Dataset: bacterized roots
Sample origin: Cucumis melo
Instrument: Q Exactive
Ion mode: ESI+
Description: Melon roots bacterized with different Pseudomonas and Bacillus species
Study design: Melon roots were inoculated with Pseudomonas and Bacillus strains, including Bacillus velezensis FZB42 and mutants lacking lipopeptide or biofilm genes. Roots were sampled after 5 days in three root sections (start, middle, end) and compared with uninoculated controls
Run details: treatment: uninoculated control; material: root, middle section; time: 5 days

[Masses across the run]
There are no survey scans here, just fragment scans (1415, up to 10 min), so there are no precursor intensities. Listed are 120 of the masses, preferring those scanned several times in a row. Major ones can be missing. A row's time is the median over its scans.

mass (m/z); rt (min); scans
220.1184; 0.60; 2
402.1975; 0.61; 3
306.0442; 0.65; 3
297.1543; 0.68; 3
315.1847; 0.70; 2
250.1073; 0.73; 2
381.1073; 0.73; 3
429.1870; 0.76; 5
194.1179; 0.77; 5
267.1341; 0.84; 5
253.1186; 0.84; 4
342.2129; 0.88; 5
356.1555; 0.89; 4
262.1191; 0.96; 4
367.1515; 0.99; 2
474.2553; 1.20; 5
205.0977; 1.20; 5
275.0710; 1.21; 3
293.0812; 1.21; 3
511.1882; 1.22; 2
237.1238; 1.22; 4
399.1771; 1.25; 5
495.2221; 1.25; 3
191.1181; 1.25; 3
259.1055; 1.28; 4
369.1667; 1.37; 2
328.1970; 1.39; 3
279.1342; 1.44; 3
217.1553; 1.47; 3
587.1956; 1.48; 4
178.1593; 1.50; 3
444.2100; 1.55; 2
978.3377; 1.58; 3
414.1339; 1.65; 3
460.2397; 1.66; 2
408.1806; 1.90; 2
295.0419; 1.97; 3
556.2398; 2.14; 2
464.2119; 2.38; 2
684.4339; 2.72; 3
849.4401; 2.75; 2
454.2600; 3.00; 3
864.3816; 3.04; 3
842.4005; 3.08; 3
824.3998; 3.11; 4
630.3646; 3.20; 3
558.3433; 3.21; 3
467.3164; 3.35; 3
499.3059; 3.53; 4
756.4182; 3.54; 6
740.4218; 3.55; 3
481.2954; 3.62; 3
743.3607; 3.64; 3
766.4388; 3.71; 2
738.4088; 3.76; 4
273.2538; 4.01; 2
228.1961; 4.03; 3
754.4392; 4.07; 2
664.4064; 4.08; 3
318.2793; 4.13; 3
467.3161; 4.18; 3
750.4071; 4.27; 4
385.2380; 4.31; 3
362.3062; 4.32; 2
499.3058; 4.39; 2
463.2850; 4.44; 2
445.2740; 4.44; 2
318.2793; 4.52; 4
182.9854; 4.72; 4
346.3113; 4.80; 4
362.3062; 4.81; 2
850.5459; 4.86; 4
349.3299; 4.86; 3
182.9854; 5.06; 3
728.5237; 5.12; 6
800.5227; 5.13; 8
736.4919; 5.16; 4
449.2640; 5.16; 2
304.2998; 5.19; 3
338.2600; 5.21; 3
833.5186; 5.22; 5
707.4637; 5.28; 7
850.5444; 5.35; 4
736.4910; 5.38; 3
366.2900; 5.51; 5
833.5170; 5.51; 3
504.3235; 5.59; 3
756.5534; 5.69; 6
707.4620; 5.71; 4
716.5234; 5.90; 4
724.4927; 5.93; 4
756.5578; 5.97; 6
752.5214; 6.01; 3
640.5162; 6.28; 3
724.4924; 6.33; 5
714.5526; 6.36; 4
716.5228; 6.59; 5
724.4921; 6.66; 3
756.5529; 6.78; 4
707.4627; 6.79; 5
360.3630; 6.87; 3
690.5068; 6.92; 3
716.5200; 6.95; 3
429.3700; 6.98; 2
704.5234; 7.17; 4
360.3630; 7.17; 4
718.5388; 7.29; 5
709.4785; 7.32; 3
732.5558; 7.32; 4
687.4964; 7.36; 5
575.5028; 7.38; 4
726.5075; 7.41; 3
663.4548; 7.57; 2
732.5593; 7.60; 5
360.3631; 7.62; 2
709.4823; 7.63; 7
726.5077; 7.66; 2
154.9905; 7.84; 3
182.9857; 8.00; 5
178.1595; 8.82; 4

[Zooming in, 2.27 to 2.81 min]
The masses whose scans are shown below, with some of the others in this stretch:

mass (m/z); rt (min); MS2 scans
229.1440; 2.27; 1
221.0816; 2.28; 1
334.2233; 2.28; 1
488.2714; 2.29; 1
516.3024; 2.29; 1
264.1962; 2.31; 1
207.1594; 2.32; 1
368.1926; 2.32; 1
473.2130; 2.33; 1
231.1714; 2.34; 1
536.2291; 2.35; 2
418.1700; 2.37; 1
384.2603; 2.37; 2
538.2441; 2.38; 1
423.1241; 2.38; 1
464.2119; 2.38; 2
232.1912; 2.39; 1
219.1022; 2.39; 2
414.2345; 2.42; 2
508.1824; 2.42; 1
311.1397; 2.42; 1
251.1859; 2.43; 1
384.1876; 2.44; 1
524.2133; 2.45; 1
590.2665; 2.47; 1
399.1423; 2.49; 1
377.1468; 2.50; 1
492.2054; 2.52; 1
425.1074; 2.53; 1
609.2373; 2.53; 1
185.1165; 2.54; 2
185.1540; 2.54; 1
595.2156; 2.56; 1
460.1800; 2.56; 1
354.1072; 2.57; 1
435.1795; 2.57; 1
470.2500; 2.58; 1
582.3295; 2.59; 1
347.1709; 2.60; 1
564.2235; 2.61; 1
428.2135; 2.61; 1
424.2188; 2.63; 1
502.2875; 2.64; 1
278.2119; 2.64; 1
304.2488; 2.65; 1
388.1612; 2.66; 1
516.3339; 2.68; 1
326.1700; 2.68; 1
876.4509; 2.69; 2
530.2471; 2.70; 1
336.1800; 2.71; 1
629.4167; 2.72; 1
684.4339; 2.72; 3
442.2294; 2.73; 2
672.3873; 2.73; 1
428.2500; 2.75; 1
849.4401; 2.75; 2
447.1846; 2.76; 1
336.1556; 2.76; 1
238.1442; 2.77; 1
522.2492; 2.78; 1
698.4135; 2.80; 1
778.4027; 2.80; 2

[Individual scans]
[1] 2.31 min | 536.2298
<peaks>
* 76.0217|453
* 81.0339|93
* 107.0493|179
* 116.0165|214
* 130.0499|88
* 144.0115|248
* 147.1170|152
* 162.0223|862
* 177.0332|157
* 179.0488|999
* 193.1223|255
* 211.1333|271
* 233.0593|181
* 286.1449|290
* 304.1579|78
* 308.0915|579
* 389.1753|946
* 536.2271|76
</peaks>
Ion C22H38N3O10S+, likely [M+H]+ of C22H37N3O10S; structure open. Likely class: Carboxylic acids and derivatives.
Assigned peaks:
- m/z 536.2271 C22H38N3O10S+ precursor
- m/z 389.1753 C17H29N2O6S+
- m/z 308.0915 C10H18N3O6S+
- m/z 304.1579 C14H26NO4S+
- m/z 286.1449 C17H20NO3+
- m/z 211.1333 C12H19O3+
- m/z 193.1223 C12H17O2+
- m/z 162.0223 C5H8NO3S+
- m/z 147.1170 C11H15+
- m/z 144.0115 C5H6NO2S+
- m/z 130.0499 C5H8NO3+
- m/z 116.0165 C4H6NOS+
- m/z 107.0493 C7H7O+
- m/z 81.0339 C5H5O+
- m/z 76.0217 C2H6NS+

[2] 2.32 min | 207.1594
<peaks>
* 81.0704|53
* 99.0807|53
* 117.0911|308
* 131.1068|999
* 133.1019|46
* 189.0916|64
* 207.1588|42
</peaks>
Ion C10H23O4+, likely [M+H]+ of C10H22O4; structure open. Likely class: Organooxygen compounds.
Assigned peaks:
- m/z 207.1588 C10H23O4+ precursor
- m/z 131.1068 C7H15O2+
- m/z 117.0911 C6H13O2+
- m/z 99.0807 C6H11O+
- m/z 81.0704 C6H9+
Candidates for C10H22O4 [M+H]+, with the chance of each:
- COCC(C)OCC(C)OCC(C)O (0.16)
- 3-[3-(3-methoxypropoxy)propoxy]propan-1-ol, COCCCOCCCOCCCO (0.04)
- other (0.80)

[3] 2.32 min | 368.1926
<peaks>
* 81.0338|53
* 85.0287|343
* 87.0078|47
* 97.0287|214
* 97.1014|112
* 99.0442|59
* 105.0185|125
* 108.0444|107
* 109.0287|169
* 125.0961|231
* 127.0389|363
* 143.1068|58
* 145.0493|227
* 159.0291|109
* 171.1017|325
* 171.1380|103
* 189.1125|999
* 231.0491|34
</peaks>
Ion C15H30NO9+, likely [M+NH4]+ of C15H26O9; structure open.
Assigned peaks:
- m/z 189.1125 C9H17O4+
- m/z 171.1380 C10H19O2+
- m/z 171.1017 C9H15O3+
- m/z 159.0291 C6H7O5+
- m/z 145.0493 C6H9O4+
- m/z 143.1068 C8H15O2+
- m/z 127.0389 C6H7O3+
- m/z 125.0961 C8H13O+
- m/z 109.0287 C6H5O2+
- m/z 105.0185 C3H5O4+
- m/z 99.0442 C5H7O2+
- m/z 97.1014 C7H13+
- m/z 97.0287 C5H5O2+
- m/z 87.0078 C3H3O3+
- m/z 85.0287 C4H5O2+
- m/z 81.0338 C5H5O+

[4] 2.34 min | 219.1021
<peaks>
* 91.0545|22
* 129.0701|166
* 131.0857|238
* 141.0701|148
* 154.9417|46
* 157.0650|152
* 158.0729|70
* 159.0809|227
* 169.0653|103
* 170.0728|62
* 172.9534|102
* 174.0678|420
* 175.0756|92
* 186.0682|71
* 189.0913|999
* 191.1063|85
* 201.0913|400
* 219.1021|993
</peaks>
The ion is C13H15O3+.
Assigned peaks:
- m/z 219.1021 C13H15O3+ precursor
- m/z 201.0913 C13H13O2+
- m/z 191.1063 C12H15O2+
- m/z 189.0913 C12H13O2+
- m/z 175.0756 C11H11O2+
- m/z 174.0678 C11H10O2+•
- m/z 169.0653 C12H9O+
- m/z 159.0809 C11H11O+
- m/z 157.0650 C11H9O+
- m/z 141.0701 C11H9+
- m/z 131.0857 C10H11+
- m/z 129.0701 C10H9+

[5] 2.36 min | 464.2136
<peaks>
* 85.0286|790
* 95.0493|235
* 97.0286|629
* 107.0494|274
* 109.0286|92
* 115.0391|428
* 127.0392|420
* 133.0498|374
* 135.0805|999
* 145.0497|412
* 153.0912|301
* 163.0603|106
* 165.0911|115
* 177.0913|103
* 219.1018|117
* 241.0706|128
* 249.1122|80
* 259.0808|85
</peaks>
Ion C20H34NO11+, likely [M+NH4]+ of C20H30O11; structure open.
Assigned peaks:
- m/z 259.0808 C11H15O7+
- m/z 249.1122 C14H17O4+
- m/z 241.0706 C11H13O6+
- m/z 219.1018 C13H15O3+
- m/z 177.0913 C11H13O2+
- m/z 165.0911 C10H13O2+
- m/z 163.0603 C6H11O5+
- m/z 153.0912 C9H13O2+
- m/z 145.0497 C6H9O4+
- m/z 135.0805 C9H11O+
- m/z 133.0498 C5H9O4+
- m/z 127.0392 C6H7O3+
- m/z 115.0391 C5H7O3+
- m/z 109.0286 C6H5O2+
- m/z 107.0494 C7H7O+
- m/z 97.0286 C5H5O2+
- m/z 95.0493 C6H7O+
- m/z 85.0286 C4H5O2+

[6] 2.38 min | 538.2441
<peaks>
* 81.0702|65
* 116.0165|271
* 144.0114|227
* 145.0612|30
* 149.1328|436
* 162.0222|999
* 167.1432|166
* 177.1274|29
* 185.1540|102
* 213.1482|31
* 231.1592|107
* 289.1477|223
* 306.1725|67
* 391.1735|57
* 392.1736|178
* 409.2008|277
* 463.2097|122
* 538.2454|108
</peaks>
Ion C22H40N3O10S+, likely [M+H]+ of C22H39N3O10S; structure open. Likely class: Carboxylic acids and derivatives.
Assigned peaks:
- m/z 538.2454 C22H40N3O10S+ precursor
- m/z 463.2097 C20H35N2O8S+
- m/z 409.2008 C17H33N2O7S+
- m/z 392.1736 C17H30NO7S+
- m/z 391.1735 C13H31N2O9S+
- m/z 306.1725 C14H28NO4S+
- m/z 289.1477 C14H25O4S+
- m/z 231.1592 C12H23O4+
- m/z 185.1540 C11H21O2+
- m/z 167.1432 C11H19O+
- m/z 162.0222 C5H8NO3S+
- m/z 149.1328 C11H17+
- m/z 144.0114 C5H6NO2S+
- m/z 116.0165 C4H6NOS+
- m/z 81.0702 C6H9+

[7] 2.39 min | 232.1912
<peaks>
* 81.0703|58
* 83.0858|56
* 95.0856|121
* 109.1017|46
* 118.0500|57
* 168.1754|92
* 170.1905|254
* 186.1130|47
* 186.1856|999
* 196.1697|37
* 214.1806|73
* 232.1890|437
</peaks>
Ion C12H26NO3+, likely [M+H]+ of C12H25NO3; structure open. Likely class: Carboxylic acids and derivatives.
Assigned peaks:
- m/z 232.1890 C12H26NO3+ precursor
- m/z 214.1806 C12H24NO2+
- m/z 186.1856 C11H24NO+
- m/z 170.1905 C11H24N+
- m/z 168.1754 C11H22N+
- m/z 118.0500 C4H8NO3+
- m/z 109.1017 C8H13+
- m/z 95.0856 C7H11+
- m/z 83.0858 C6H11+
- m/z 81.0703 C6H9+
Candidates for C12H25NO3 [M+H]+, with the chance of each:
- 2-amino-3-hydroxydodecanoic acid, CCCCCCCCCC(O)C(N)C(=O)O (0.43)
- 2-amino-12-hydroxydodecanoic acid, NC(CCCCCCCCCCO)C(=O)O (0.06)
- other (0.51)

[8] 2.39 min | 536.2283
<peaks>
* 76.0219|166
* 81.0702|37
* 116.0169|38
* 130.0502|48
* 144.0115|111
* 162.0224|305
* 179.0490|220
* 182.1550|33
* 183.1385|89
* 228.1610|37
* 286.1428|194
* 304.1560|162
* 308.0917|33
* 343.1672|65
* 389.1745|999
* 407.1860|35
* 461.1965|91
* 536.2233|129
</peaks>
Ion C22H38N3O10S+, likely [M+H]+ of C22H37N3O10S; structure open. Likely class: Carboxylic acids and derivatives.
Assigned peaks:
- m/z 536.2233 C22H38N3O10S+ precursor
- m/z 461.1965 C20H33N2O8S+
- m/z 389.1745 C17H29N2O6S+
- m/z 343.1672 C19H23N2O4+
- m/z 304.1560 C17H22NO4+
- m/z 286.1428 C9H24N3O5S+
- m/z 183.1385 C11H19O2+
- m/z 162.0224 C5H8NO3S+
- m/z 144.0115 C5H6NO2S+
- m/z 130.0502 C5H8NO3+
- m/z 76.0219 C2H6NS+

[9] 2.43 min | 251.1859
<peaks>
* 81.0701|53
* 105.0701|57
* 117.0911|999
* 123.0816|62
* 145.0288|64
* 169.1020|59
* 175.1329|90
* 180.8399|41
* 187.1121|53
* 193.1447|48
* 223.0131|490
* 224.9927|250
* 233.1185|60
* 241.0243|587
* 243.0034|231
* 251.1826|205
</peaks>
Ion formula probably C12H27O5+. May be an in-source fragment. Some main peaks are unassigned, so the spectrum may be mixed.

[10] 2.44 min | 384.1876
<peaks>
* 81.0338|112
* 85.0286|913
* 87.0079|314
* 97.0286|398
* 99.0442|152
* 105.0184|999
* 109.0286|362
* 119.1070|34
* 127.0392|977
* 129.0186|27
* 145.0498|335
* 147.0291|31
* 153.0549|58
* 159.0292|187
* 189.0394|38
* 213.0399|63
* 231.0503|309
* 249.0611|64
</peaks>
Ion C15H30NO10+, likely [M+NH4]+ of C15H26O10; structure open. Likely class: Organooxygen compounds.
Assigned peaks:
- m/z 159.0292 C6H7O5+
- m/z 153.0549 C8H9O3+
- m/z 145.0498 C6H9O4+
- m/z 127.0392 C6H7O3+
- m/z 109.0286 C6H5O2+
- m/z 105.0184 C3H5O4+
- m/z 99.0442 C5H7O2+
- m/z 97.0286 C5H5O2+
- m/z 87.0079 C3H3O3+
- m/z 85.0286 C4H5O2+
- m/z 81.0338 C5H5O+
Candidates for C15H26O10 [M+NH4]+, with the chance of each:
- CCCCOCCOC1OC(COC(=O)CC(=O)O)C(O)C(O)C1O (in silico) (0.19)
- other (0.81)

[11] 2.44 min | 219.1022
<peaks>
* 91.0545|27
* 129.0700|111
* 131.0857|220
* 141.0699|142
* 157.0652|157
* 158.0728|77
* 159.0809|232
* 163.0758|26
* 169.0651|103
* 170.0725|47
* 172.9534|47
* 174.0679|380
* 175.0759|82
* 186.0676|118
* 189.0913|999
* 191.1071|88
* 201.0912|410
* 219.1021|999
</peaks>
The ion is C13H15O3+.
Assigned peaks:
- m/z 219.1021 C13H15O3+ precursor
- m/z 201.0912 C13H13O2+
- m/z 191.1071 C12H15O2+
- m/z 189.0913 C12H13O2+
- m/z 186.0676 C12H10O2+•
- m/z 175.0759 C11H11O2+
- m/z 174.0679 C11H10O2+•
- m/z 169.0651 C12H9O+
- m/z 159.0809 C11H11O+
- m/z 157.0652 C11H9O+
- m/z 141.0699 C11H9+
- m/z 131.0857 C10H11+
- m/z 129.0700 C10H9+

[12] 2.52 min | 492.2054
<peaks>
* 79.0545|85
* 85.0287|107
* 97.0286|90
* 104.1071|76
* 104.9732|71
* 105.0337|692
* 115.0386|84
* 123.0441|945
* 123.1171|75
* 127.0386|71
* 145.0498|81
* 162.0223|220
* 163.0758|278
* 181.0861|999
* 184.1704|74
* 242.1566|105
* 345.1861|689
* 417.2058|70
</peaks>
Ion C21H34NO12+, likely [M+NH4]+ of C21H30O12; structure open.
Assigned peaks:
- m/z 184.1704 C11H22NO+
- m/z 181.0861 C10H13O3+
- m/z 163.0758 C10H11O2+
- m/z 145.0498 C6H9O4+
- m/z 127.0386 C6H7O3+
- m/z 123.1171 C9H15+
- m/z 123.0441 C7H7O2+
- m/z 115.0386 C5H7O3+
- m/z 105.0337 C7H5O+
- m/z 97.0286 C5H5O2+
- m/z 85.0287 C4H5O2+
- m/z 79.0545 C6H7+

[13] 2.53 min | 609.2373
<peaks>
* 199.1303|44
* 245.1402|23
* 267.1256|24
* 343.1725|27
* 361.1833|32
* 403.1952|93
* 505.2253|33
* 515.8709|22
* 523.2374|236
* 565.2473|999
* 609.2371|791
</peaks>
Ion C24H42NaO16+, likely [M+Na]+ of C24H42O16; structure open.
Assigned peaks:
- m/z 609.2371 C24H42NaO16+ precursor
- m/z 565.2473 C23H42NaO14+
- m/z 523.2374 C21H40NaO13+
- m/z 199.1303 C9H20NaO3+

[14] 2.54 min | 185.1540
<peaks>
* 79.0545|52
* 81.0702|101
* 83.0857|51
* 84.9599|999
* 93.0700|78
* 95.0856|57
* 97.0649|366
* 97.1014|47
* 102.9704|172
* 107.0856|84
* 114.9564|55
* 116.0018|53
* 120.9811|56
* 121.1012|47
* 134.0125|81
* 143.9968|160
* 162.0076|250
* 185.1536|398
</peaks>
Ion C11H21O2+, likely [M+H]+ of C11H20O2; structure open. Some main peaks are unassigned, so the spectrum may be mixed.

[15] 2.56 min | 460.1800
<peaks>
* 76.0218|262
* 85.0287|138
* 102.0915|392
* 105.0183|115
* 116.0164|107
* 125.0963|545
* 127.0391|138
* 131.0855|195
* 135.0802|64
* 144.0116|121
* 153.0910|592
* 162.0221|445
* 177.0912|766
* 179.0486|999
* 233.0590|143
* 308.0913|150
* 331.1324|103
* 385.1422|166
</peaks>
Tentative formulas, best first: C24H30NO6S+ 0.79. Assuming C24H30NO6S+: fragment formulas: 331.1324 C22H19O3+, 308.0913 C18H14NO4+, 233.0590 C16H9O2+, 179.0486 C13H7O+, 177.0912 C11H13O2+, 162.0221 C5H8NO3S+, 153.0910 C9H13O2+, 144.0116 C5H6NO2S+, 135.0802 C9H11O+, 131.0855 C10H11+, 127.0391 C6H7O3+, 125.0963 C8H13O+, 116.0164 C4H6NOS+, 105.0183 C3H5O4+, 102.0915 C5H12NO+, 85.0287 C4H5O2+, 76.0218 C2H6NS+. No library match.

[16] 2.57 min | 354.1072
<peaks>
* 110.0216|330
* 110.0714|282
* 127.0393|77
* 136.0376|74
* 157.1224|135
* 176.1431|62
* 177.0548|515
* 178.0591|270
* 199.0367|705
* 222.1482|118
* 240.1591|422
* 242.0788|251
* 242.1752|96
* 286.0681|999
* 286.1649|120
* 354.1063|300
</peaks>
Fragments with one fitting formula: 127.0393 C6H7O3+, 110.0714 C5H8N3+. Commonly read as 110.0714 (histidine immonium), though other structures fit. No confident formula. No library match.

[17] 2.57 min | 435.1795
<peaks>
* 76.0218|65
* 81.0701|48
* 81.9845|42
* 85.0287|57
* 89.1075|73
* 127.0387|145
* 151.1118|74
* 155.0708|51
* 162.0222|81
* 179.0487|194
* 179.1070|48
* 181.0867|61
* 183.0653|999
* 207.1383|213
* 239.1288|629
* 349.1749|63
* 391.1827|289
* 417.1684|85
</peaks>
Fragments with one fitting formula: 155.0708 C8H11O3+, 151.1118 C10H15O+, 89.1075 C4H13N2+, 85.0287 C4H5O2+. Tentative formulas, best first: C18H31N2O8S+ 0.40. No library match.

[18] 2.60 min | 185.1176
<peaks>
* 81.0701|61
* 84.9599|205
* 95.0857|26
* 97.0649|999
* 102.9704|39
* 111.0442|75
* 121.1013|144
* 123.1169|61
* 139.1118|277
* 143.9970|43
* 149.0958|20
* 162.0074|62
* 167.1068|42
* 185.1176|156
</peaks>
The ion is C10H17O3+.
Assigned peaks:
- m/z 185.1176 C10H17O3+ precursor
- m/z 167.1068 C10H15O2+
- m/z 139.1118 C9H15O+
- m/z 123.1169 C9H15+
- m/z 121.1013 C9H13+
- m/z 111.0442 C6H7O2+
- m/z 97.0649 C6H9O+
- m/z 81.0701 C6H9+

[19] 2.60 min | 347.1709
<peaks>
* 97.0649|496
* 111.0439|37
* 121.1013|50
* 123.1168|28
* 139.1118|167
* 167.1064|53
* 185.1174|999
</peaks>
Ion formula probably C16H27O8+.
Assigned peaks:
- m/z 185.1174 C10H17O3+
- m/z 167.1064 C10H15O2+
- m/z 139.1118 C9H15O+
- m/z 121.1013 C9H13+
- m/z 97.0649 C6H9O+
Candidates for C16H26O8 [M+H]+, with the chance of each:
- nepetaside, CC1COC(=O)C2C(C)C(OC3OC(CO)C(O)C(O)C3O)CC12 (0.09)
- CC1CCC2C(COC3OC(CO)C(O)C(O)C3O)COC(=O)C12 (0.03)
- other (0.88)

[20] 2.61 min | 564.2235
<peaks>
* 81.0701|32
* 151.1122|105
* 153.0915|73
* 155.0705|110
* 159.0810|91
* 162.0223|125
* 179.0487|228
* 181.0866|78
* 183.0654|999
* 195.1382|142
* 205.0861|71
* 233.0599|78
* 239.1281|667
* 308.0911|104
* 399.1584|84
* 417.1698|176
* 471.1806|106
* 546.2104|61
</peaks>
Tentative formulas, best first: C31H34NO9+ 0.85. If right, neutral C31H33NO9, [M+H]+. Assuming C31H34NO9+: assigned ions: 546.2104 C31H32NO8+, 471.1806 C29H27O6+, 417.1698 C26H25O5+, 399.1584 C26H23O4+, 308.0911 C18H14NO4+, 239.1281 C13H19O4+, 233.0599 C16H9O2+, 205.0861 C12H13O3+, 195.1382 C12H19O2+, 183.0654 C9H11O4+, 181.0866 C10H13O3+, 179.0487 C13H7O+, 159.0810 C11H11O+, 155.0705 C8H11O3+, 153.0915 C9H13O2+, 151.1122 C10H15O+. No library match.

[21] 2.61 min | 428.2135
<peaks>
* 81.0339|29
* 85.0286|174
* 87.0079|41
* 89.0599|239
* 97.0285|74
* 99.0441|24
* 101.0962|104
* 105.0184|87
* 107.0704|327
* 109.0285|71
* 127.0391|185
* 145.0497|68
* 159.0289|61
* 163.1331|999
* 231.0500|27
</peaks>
Ion C17H34NO11+, likely [M+NH4]+ of C17H30O11; structure open. Likely class: Organooxygen compounds.
Assigned peaks:
- m/z 163.1331 C8H19O3+
- m/z 159.0289 C6H7O5+
- m/z 145.0497 C6H9O4+
- m/z 127.0391 C6H7O3+
- m/z 109.0285 C6H5O2+
- m/z 107.0704 C4H11O3+
- m/z 105.0184 C3H5O4+
- m/z 101.0962 C6H13O+
- m/z 97.0285 C5H5O2+
- m/z 89.0599 C4H9O2+
- m/z 87.0079 C3H3O3+
- m/z 85.0286 C4H5O2+
Candidates for C17H30O11 [M+NH4]+, with the chance of each:
- CCCCOCCOCCOC1OC(COC(=O)CC(=O)O)C(O)C(O)C1O (in silico) (0.22)
- other (0.78)

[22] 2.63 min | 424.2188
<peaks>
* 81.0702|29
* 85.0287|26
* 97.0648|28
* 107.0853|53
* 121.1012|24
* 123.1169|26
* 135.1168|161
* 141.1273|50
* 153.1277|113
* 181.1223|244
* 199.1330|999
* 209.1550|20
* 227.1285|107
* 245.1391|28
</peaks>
Ion C18H34NO10+, likely [M+NH4]+ of C18H30O10; structure open. Likely class: Fatty Acyls.
Assigned peaks:
- m/z 227.1285 C12H19O4+
- m/z 199.1330 C11H19O3+
- m/z 181.1223 C11H17O2+
- m/z 153.1277 C10H17O+
- m/z 141.1273 C9H17O+
- m/z 135.1168 C10H15+
- m/z 107.0853 C8H11+

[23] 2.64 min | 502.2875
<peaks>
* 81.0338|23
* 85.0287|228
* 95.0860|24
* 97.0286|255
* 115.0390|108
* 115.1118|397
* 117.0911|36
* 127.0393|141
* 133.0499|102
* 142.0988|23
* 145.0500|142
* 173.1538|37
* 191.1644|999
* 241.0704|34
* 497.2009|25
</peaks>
Ion C21H44NO12+, likely [M+NH4]+ of C21H40O12; structure open.
Assigned peaks:
- m/z 191.1644 C10H23O3+
- m/z 145.0500 C6H9O4+
- m/z 133.0499 C5H9O4+
- m/z 127.0393 C6H7O3+
- m/z 115.1118 C7H15O+
- m/z 115.0390 C5H7O3+
- m/z 97.0286 C5H5O2+
- m/z 85.0287 C4H5O2+

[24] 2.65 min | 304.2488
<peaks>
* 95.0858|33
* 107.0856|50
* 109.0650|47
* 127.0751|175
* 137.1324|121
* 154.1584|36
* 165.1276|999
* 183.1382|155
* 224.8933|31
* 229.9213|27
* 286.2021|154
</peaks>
Tentative formulas, best first: C16H34NO4+ 0.63. Assuming C16H34NO4+: peaks explained: 165.1276 C11H17O+, 137.1324 C10H17+, 127.0751 C7H11O2+, 109.0650 C7H9O+, 107.0856 C8H11+. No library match.

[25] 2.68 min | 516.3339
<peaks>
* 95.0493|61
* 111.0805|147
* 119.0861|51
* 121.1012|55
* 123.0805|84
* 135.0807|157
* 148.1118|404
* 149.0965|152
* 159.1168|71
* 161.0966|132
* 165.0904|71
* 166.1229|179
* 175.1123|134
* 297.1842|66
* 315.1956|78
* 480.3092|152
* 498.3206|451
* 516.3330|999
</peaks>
The ion is C30H46NO6+.
Assigned peaks:
- m/z 516.3330 C30H46NO6+ precursor
- m/z 498.3206 C30H44NO5+
- m/z 315.1956 C20H27O3+
- m/z 297.1842 C20H25O2+
- m/z 175.1123 C12H15O+
- m/z 166.1229 C10H16NO+
- m/z 165.0904 C10H13O2+
- m/z 161.0966 C11H13O+
- m/z 159.1168 C12H15+
- m/z 149.0965 C10H13O+
- m/z 148.1118 C10H14N+
- m/z 135.0807 C9H11O+
- m/z 123.0805 C8H11O+
- m/z 121.1012 C9H13+
- m/z 119.0861 C9H11+
- m/z 111.0805 C7H11O+
- m/z 95.0493 C6H7O+

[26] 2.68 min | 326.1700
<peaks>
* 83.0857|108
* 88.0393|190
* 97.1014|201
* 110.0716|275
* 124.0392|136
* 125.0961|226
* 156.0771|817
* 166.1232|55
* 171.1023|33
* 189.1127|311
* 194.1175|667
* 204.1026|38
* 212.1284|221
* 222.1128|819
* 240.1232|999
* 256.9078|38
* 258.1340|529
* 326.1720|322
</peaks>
Ion C15H24N3O5+, likely [M+H]+ of C15H23N3O5; structure open. Likely class: Carboxylic acids and derivatives.
Assigned peaks:
- m/z 326.1720 C15H24N3O5+ precursor
- m/z 258.1340 C12H20NO5+
- m/z 240.1232 C12H18NO4+
- m/z 222.1128 C12H16NO3+
- m/z 212.1284 C11H18NO3+
- m/z 194.1175 C11H16NO2+
- m/z 189.1127 C9H17O4+
- m/z 166.1232 C10H16NO+
- m/z 156.0771 C6H10N3O2+
- m/z 125.0961 C8H13O+
- m/z 124.0392 C6H6NO2+
- m/z 110.0716 C5H8N3+
- m/z 97.1014 C7H13+
- m/z 88.0393 C3H6NO2+
- m/z 83.0857 C6H11+

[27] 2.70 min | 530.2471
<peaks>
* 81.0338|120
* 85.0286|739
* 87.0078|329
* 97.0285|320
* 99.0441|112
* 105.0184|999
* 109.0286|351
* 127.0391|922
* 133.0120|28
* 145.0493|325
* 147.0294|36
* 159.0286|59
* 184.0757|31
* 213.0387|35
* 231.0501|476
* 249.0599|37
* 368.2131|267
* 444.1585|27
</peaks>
Ion C21H40NO14+, likely [M+NH4]+ of C21H36O14; structure open.
Assigned peaks:
- m/z 231.0501 C9H11O7+
- m/z 159.0286 C6H7O5+
- m/z 145.0493 C6H9O4+
- m/z 127.0391 C6H7O3+
- m/z 109.0286 C6H5O2+
- m/z 105.0184 C3H5O4+
- m/z 99.0441 C5H7O2+
- m/z 97.0285 C5H5O2+
- m/z 87.0078 C3H3O3+
- m/z 85.0286 C4H5O2+
- m/z 81.0338 C5H5O+

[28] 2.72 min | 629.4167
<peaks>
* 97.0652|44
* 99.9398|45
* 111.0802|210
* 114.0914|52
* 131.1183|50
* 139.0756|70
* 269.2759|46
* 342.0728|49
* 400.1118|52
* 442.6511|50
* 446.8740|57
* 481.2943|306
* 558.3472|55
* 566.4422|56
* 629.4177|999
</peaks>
Fragments with one fitting formula: 131.1183 C6H15N2O+, 114.0914 C6H12NO+, 97.0652 C6H9O+. Tentative formulas, best first: C36H57N2O7+ 0.26. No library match.

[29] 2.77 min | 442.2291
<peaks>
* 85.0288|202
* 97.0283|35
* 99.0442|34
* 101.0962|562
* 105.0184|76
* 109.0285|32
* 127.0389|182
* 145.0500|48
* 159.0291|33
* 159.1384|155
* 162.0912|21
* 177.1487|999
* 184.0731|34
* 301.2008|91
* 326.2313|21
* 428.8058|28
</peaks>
Ion C18H36NO11+, likely [M+NH4]+ of C18H32O11; structure open.
Assigned peaks:
- m/z 301.2008 C16H29O5+
- m/z 177.1487 C9H21O3+
- m/z 159.1384 C9H19O2+
- m/z 145.0500 C6H9O4+
- m/z 127.0389 C6H7O3+
- m/z 105.0184 C3H5O4+
- m/z 101.0962 C6H13O+
- m/z 85.0288 C4H5O2+

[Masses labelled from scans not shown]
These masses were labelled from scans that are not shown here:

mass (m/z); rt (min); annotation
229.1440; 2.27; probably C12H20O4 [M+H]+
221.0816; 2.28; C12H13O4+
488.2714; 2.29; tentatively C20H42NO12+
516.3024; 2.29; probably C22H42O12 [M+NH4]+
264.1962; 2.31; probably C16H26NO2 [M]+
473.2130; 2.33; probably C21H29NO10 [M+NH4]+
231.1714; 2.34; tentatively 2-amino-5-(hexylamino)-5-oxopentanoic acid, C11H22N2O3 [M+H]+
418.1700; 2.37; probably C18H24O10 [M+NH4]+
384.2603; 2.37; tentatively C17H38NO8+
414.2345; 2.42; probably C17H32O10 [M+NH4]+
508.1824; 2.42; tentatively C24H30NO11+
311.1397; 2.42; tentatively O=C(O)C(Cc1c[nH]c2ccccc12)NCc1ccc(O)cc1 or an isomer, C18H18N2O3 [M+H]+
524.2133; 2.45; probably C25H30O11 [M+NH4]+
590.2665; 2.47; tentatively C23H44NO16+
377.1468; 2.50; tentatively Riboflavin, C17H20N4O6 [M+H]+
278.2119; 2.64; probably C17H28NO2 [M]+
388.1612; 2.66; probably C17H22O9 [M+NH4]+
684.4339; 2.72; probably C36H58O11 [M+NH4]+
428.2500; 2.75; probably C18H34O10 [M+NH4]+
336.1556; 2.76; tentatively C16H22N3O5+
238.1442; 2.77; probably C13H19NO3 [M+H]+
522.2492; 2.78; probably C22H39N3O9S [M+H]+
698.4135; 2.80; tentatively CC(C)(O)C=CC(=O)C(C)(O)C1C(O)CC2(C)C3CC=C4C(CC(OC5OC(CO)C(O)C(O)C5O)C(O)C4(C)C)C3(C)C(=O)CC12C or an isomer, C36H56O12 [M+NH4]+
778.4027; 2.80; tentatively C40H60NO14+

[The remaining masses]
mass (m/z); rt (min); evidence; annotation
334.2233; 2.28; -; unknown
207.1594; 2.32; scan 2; probably C10H22O4 [M+H]+
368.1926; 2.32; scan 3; probably C15H26O9 [M+NH4]+
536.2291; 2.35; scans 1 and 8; probably C22H37N3O10S [M+H]+
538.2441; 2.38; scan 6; probably C22H39N3O10S [M+H]+
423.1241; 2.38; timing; probably [M+Na]+ of the molecule that gives 418.1700 (C18H24O10)
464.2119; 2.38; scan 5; probably C20H30O11 [M+NH4]+
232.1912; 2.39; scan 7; probably C12H25NO3 [M+H]+
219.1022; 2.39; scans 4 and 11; C13H15O3+
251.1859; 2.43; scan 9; tentatively C12H27O5+ (the spectrum may be mixed)
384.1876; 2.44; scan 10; probably C15H26O10 [M+NH4]+
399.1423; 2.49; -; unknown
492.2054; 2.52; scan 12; probably C21H30O12 [M+NH4]+
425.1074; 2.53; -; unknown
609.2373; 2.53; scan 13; probably C24H42O16 [M+Na]+
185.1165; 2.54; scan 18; C10H17O3+
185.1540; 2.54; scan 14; probably C11H20O2 [M+H]+ (the spectrum may be mixed)
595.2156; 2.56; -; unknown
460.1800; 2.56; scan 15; unknown
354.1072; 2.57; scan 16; unknown
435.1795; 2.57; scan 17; unknown
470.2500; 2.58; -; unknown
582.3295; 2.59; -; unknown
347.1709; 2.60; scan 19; tentatively C16H27O8+
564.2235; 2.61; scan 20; unknown
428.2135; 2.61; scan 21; probably C17H30O11 [M+NH4]+
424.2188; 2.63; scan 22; probably C18H30O10 [M+NH4]+
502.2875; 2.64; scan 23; probably C21H40O12 [M+NH4]+
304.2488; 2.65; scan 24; unknown
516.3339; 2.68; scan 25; C30H46NO6+
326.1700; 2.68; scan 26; probably C15H23N3O5 [M+H]+
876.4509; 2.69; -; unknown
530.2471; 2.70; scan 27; probably C21H36O14 [M+NH4]+
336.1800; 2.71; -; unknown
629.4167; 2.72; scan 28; unknown
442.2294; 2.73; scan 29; probably C18H32O11 [M+NH4]+
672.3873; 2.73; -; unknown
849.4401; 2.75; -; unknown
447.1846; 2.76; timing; probably [M+Na]+ of the molecule that gives 442.2294 (C18H32O11)

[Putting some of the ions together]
- At 2.37 min, 2 masses probably come from one molecule, C18H24O10: 418.1700 [M+NH4]+ and 423.1241 [M+Na]+.
- At 2.73 min, 2 masses probably come from one molecule, C18H32O11: 442.2294 [M+NH4]+ and 447.1846 [M+Na]+.